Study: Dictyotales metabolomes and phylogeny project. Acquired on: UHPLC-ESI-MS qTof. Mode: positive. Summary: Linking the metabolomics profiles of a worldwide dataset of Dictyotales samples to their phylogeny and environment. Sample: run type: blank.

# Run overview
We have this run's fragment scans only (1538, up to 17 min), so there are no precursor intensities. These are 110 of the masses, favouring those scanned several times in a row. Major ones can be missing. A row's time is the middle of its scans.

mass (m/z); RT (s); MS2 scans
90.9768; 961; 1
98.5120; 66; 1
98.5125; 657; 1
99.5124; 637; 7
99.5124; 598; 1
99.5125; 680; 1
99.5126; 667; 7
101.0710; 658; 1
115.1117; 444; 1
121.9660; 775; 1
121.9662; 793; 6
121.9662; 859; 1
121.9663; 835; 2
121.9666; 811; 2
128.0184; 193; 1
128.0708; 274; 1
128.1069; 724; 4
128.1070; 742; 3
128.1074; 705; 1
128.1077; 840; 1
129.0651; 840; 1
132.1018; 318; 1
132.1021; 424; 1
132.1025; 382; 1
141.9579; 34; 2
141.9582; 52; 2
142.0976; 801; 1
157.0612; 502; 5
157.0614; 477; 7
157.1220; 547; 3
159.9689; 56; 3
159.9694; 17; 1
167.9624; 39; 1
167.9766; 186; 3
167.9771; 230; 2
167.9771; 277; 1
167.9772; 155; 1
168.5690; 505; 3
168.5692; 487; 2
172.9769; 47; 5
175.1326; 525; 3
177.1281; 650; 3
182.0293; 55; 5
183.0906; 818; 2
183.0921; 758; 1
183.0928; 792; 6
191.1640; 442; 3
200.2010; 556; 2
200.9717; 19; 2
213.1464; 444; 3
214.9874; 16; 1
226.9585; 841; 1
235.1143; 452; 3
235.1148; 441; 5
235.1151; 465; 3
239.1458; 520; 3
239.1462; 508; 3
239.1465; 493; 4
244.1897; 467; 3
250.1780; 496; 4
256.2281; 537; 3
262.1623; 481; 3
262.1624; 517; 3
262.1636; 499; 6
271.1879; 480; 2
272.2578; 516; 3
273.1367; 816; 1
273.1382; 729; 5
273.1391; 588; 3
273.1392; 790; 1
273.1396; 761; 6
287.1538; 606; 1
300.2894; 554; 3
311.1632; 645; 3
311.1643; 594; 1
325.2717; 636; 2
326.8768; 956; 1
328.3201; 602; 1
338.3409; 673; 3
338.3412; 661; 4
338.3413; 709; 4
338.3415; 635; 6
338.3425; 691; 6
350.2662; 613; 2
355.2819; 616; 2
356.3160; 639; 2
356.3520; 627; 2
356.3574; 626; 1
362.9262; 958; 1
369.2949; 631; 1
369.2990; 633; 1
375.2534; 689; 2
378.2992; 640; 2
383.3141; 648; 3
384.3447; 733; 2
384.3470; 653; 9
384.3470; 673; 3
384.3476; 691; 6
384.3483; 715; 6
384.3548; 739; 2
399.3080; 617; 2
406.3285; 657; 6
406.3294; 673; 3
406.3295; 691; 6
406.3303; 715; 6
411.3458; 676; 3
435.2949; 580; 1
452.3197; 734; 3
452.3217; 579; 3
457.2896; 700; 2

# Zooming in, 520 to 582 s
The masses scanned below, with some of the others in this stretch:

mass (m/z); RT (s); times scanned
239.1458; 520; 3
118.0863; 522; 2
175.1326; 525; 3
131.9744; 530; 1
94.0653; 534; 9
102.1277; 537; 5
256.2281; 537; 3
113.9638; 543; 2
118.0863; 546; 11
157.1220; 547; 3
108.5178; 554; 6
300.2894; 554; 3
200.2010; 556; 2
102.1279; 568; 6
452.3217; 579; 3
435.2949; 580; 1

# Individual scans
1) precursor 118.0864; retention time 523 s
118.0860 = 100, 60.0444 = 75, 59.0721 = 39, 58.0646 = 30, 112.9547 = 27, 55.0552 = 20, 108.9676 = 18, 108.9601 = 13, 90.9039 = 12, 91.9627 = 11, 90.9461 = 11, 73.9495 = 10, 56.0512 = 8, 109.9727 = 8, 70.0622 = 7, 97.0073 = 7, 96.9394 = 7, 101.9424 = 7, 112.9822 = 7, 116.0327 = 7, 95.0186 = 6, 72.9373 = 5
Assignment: The ion is C5H12NO2+.
Peak formulas, by exact mass:
  118.0860 C5H12NO2+ (precursor)
  60.0444 C2H6NO+ (loss of C3H6O)
  58.0646 C3H8N+ (loss of C2H4O2)

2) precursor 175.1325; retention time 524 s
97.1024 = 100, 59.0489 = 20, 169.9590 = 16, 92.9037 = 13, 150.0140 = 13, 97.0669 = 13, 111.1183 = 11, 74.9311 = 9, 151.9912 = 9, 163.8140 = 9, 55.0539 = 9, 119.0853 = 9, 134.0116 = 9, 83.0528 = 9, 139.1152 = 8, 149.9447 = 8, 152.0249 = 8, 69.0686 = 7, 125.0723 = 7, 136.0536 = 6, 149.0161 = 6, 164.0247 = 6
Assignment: Ion formula probably C9H19O3+.

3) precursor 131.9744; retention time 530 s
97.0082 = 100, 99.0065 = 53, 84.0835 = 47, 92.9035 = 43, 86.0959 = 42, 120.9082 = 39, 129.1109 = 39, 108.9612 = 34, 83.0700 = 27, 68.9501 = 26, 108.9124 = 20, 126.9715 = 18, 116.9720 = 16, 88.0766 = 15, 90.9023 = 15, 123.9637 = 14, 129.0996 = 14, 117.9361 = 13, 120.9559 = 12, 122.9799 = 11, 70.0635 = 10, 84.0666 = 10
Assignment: No formula scored well. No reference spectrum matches.

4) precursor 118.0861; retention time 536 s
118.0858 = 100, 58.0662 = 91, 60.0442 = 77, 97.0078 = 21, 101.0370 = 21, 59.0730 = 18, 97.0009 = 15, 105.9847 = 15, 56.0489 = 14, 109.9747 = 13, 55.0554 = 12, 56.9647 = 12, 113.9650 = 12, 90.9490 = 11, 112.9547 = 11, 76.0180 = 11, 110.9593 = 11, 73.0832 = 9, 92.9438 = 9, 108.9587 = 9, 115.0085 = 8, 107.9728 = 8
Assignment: The ion is C5H12NO2+.

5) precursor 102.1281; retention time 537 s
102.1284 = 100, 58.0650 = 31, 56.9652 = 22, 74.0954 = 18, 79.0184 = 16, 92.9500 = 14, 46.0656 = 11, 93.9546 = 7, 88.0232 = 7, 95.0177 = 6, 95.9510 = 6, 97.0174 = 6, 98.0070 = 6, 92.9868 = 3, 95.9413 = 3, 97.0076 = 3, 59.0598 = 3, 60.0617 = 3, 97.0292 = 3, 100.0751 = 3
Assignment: The ion is C6H16N+. A better scan would help confirm this.

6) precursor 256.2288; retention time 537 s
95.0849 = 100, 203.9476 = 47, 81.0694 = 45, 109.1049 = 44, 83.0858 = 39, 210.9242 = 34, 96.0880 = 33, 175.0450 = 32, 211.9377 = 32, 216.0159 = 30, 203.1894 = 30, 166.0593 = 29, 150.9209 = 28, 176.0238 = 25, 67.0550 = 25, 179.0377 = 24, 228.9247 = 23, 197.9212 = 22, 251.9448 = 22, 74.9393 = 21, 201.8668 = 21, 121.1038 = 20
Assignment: No formula scored well. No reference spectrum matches.

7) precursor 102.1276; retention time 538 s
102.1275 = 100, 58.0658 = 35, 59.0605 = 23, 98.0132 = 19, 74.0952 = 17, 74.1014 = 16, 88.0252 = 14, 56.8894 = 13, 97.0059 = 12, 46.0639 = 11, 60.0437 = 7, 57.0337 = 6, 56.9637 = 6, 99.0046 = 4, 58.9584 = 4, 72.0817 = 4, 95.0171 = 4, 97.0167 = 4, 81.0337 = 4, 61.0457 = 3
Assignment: Ion C6H16N+, likely [M+H]+ of C6H15N; structure open.

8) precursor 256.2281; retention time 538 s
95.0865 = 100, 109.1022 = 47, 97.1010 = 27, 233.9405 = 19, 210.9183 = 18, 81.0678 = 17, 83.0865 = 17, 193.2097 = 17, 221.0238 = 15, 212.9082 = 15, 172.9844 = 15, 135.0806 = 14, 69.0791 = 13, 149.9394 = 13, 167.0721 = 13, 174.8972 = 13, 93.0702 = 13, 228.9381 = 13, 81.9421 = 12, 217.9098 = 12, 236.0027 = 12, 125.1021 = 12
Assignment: Ion formula probably C15H30NO2+. A better scan would help confirm this. Much of the strong signal is not assigned to this ion.

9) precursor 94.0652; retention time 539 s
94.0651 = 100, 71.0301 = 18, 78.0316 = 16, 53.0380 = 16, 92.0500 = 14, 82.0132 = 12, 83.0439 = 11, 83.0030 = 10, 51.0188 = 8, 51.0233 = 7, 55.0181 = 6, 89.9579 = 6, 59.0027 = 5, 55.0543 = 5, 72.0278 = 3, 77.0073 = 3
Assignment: Ion formula probably C6H8N+.

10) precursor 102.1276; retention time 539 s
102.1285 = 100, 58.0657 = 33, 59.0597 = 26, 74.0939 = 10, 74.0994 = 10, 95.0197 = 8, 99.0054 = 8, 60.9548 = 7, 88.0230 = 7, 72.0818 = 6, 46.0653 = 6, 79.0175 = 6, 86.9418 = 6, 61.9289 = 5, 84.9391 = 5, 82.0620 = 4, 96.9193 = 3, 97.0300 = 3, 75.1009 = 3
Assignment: Ion C6H16N+, likely [M+H]+ of C6H15N; structure open.

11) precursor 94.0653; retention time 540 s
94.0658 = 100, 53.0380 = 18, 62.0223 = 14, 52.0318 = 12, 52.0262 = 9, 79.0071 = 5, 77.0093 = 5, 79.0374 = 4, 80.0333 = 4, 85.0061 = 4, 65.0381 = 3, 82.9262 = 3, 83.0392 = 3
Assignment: The ion is C6H8N+. A better scan would help confirm this.

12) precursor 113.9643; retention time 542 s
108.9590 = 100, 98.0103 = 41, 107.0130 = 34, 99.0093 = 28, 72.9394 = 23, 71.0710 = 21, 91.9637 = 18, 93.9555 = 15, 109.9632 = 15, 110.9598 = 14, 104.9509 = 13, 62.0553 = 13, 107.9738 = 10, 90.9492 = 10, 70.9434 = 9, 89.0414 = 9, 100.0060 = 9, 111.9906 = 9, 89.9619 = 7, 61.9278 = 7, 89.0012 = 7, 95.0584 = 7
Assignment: Reads as inorganic or metal-containing ion. A better scan would help confirm this.

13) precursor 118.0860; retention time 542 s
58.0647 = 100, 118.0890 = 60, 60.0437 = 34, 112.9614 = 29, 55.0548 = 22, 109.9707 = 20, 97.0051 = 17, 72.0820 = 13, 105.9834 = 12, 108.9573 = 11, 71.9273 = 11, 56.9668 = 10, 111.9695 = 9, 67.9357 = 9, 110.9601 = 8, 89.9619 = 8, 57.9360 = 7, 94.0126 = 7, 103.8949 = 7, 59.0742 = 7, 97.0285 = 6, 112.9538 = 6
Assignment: Mass differences fit C2H4O2 to 58.0647. Ranked ion formulas (unconfirmed): C5H12NO2+ 0.11. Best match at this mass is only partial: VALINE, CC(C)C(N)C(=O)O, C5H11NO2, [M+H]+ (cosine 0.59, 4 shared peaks).

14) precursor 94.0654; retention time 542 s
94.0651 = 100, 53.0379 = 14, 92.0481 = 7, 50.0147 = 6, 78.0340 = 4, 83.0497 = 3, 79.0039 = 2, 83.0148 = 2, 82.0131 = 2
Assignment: The ion is C6H8N+. A better scan would help confirm this.
Peak formulas, by exact mass:
  94.0651 C6H8N+ (precursor)
  78.0340 C5H4N+ (loss of CH4)
  53.0379 C4H5+ (loss of C2H3N)
  50.0147 C4H2+•

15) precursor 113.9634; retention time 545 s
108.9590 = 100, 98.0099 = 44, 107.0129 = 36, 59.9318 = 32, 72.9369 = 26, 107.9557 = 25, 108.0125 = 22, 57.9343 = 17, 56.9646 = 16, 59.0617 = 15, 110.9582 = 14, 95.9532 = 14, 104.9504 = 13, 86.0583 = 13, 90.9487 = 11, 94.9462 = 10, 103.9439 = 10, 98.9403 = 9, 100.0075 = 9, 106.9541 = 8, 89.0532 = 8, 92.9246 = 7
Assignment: Reads as inorganic or metal-containing ion.

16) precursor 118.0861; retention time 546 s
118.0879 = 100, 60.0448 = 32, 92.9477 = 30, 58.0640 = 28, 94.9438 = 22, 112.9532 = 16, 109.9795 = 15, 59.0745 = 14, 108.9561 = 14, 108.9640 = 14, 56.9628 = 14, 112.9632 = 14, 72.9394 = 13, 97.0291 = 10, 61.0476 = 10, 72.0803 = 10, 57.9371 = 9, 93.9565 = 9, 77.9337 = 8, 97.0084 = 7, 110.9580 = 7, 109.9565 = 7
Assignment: Mass differences fit CH2O2 to 72.0803, C2H4O2 to 58.0640. No formula scored well. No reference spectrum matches.

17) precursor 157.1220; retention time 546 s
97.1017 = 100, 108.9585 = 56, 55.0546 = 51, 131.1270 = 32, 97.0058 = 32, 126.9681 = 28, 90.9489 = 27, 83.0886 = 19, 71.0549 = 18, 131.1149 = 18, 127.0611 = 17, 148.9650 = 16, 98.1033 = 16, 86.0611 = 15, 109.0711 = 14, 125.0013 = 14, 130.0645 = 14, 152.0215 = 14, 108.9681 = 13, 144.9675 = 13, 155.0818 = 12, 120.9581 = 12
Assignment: The ion is C9H17O2+. Much of the strong signal is not assigned to this ion.

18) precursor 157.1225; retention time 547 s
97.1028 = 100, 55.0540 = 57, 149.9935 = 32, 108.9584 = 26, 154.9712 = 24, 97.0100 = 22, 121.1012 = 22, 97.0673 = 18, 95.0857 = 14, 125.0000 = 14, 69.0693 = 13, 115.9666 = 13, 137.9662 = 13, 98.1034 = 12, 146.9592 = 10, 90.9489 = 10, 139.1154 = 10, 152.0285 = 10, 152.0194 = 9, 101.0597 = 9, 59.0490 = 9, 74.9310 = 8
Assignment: The ion is C9H17O2+. Much of the strong signal is not assigned to this ion.

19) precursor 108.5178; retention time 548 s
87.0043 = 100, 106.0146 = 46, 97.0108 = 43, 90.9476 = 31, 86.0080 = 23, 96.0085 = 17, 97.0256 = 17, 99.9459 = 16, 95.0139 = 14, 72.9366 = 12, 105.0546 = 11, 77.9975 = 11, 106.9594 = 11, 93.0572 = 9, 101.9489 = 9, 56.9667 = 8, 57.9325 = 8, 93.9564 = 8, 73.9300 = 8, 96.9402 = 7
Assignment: No formula scored well. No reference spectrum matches.

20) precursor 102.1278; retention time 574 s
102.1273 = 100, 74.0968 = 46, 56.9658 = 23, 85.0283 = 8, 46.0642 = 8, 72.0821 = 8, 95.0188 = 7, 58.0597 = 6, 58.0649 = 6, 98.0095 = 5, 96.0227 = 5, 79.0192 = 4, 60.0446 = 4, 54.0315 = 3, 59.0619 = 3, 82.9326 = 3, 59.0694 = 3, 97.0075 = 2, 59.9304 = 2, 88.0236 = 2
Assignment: Ion C6H16N+, likely [M+H]+ of C6H15N; structure open.
Structure candidates for C6H15N [M+H]+, most likely first:
  Triethylamine, CCN(CC)CC, p=0.39
  hexylamine, CCCCCCN, p=0.09
  methanidyl(pentan-2-yl)azanium, [CH2-][NH2+]C(C)CCC, p=0.05
  other, p=0.47
Peak formulas, by exact mass:
  102.1273 C6H16N+ (precursor)
  74.0968 C4H12N+ (loss of C2H4)
  58.0649 C3H8N+ (loss of C3H8)
  46.0642 C2H8N+ (loss of C4H8)

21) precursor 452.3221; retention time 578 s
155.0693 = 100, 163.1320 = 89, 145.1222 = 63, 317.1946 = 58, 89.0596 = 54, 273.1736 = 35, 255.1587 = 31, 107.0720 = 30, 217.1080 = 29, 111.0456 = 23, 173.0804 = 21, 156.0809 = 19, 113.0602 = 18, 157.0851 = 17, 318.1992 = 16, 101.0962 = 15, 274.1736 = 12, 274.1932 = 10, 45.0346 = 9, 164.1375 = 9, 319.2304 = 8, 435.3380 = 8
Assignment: The ion is C22H46NO8+.
Peak formulas, by exact mass:
  217.1080 C10H17O5+
  173.0804 C8H13O4+
  163.1320 C8H19O3+
  157.0851 C8H13O3+
  156.0809 C11H10N+
  155.0693 C8H11O3+
  145.1222 C8H17O2+
  113.0602 C6H9O2+
  101.0962 C6H13O+
  89.0596 C4H9O2+

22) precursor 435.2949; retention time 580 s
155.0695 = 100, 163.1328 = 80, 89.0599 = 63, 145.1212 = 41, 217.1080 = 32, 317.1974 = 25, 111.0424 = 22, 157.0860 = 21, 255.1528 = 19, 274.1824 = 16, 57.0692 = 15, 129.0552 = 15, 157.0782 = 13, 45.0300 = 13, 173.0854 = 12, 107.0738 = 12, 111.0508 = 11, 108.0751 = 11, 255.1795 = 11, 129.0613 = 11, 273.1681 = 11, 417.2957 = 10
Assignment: [M+H]+ of C22H42O8; probably Bis[2-(2-butoxyethoxy)ethyl] hexandioate, CCCCOCCOCCOC(=O)CCCCC(=O)OCCOCCOCCCC or a near isomer.
Structure candidates for C22H42O8 [M+H]+, most likely first:
  Bis[2-(2-butoxyethoxy)ethyl] hexandioate, CCCCOCCOCCOC(=O)CCCCC(=O)OCCOCCOCCCC, p=0.43
  other, p=0.57
Peak formulas, by exact mass:
  317.1974 C16H29O6+
  273.1681 C14H25O5+
  217.1080 C10H17O5+
  163.1328 C8H19O3+
  157.0860 C8H13O3+
  155.0695 C8H11O3+
  129.0552 C6H9O3+
  89.0599 C4H9O2+
  57.0692 C4H9+

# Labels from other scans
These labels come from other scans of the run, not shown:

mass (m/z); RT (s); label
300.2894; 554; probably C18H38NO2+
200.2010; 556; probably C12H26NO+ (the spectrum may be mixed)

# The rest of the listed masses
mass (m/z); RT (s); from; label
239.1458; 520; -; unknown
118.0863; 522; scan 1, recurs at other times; C5H12NO2+ (perhaps background, or a peak's tail)
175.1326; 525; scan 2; tentatively C9H19O3+
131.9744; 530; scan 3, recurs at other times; unknown (perhaps background, or a peak's tail)
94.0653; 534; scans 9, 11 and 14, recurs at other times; tentatively C6H8N+ (perhaps background, or a peak's tail)
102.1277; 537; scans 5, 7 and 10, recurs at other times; probably C6H15N [M+H]+ (perhaps background, or a peak's tail)
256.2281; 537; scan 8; tentatively C15H30NO2+ (the spectrum may be mixed)
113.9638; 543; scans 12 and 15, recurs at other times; probably an inorganic or metal-containing ion (perhaps background, or a peak's tail)
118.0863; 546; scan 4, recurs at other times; probably C5H12NO2+ (perhaps background, or a peak's tail)
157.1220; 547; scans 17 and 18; probably C9H17O2+ (the spectrum may be mixed)
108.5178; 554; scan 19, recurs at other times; unknown (perhaps background, or a peak's tail)
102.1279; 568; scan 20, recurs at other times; probably C6H15N [M+H]+ (perhaps background, or a peak's tail)
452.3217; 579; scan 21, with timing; probably [M+NH4]+ of the molecule that gives 435.2949 (likely Bis[2-(2-butoxyethoxy)ethyl] hexandioate or an isomer), usually a lab contaminant
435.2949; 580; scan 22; likely Bis[2-(2-butoxyethoxy)ethyl] hexandioate or an isomer, C22H42O8 [M+H]+, usually a lab contaminant

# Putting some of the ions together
- At 580 s, 2 masses probably come from one molecule, likely Bis[2-(2-butoxyethoxy)ethyl] hexandioate or an isomer (C22H42O8), usually a lab contaminant: 435.2949 [M+H]+ and 452.3217 [M+NH4]+.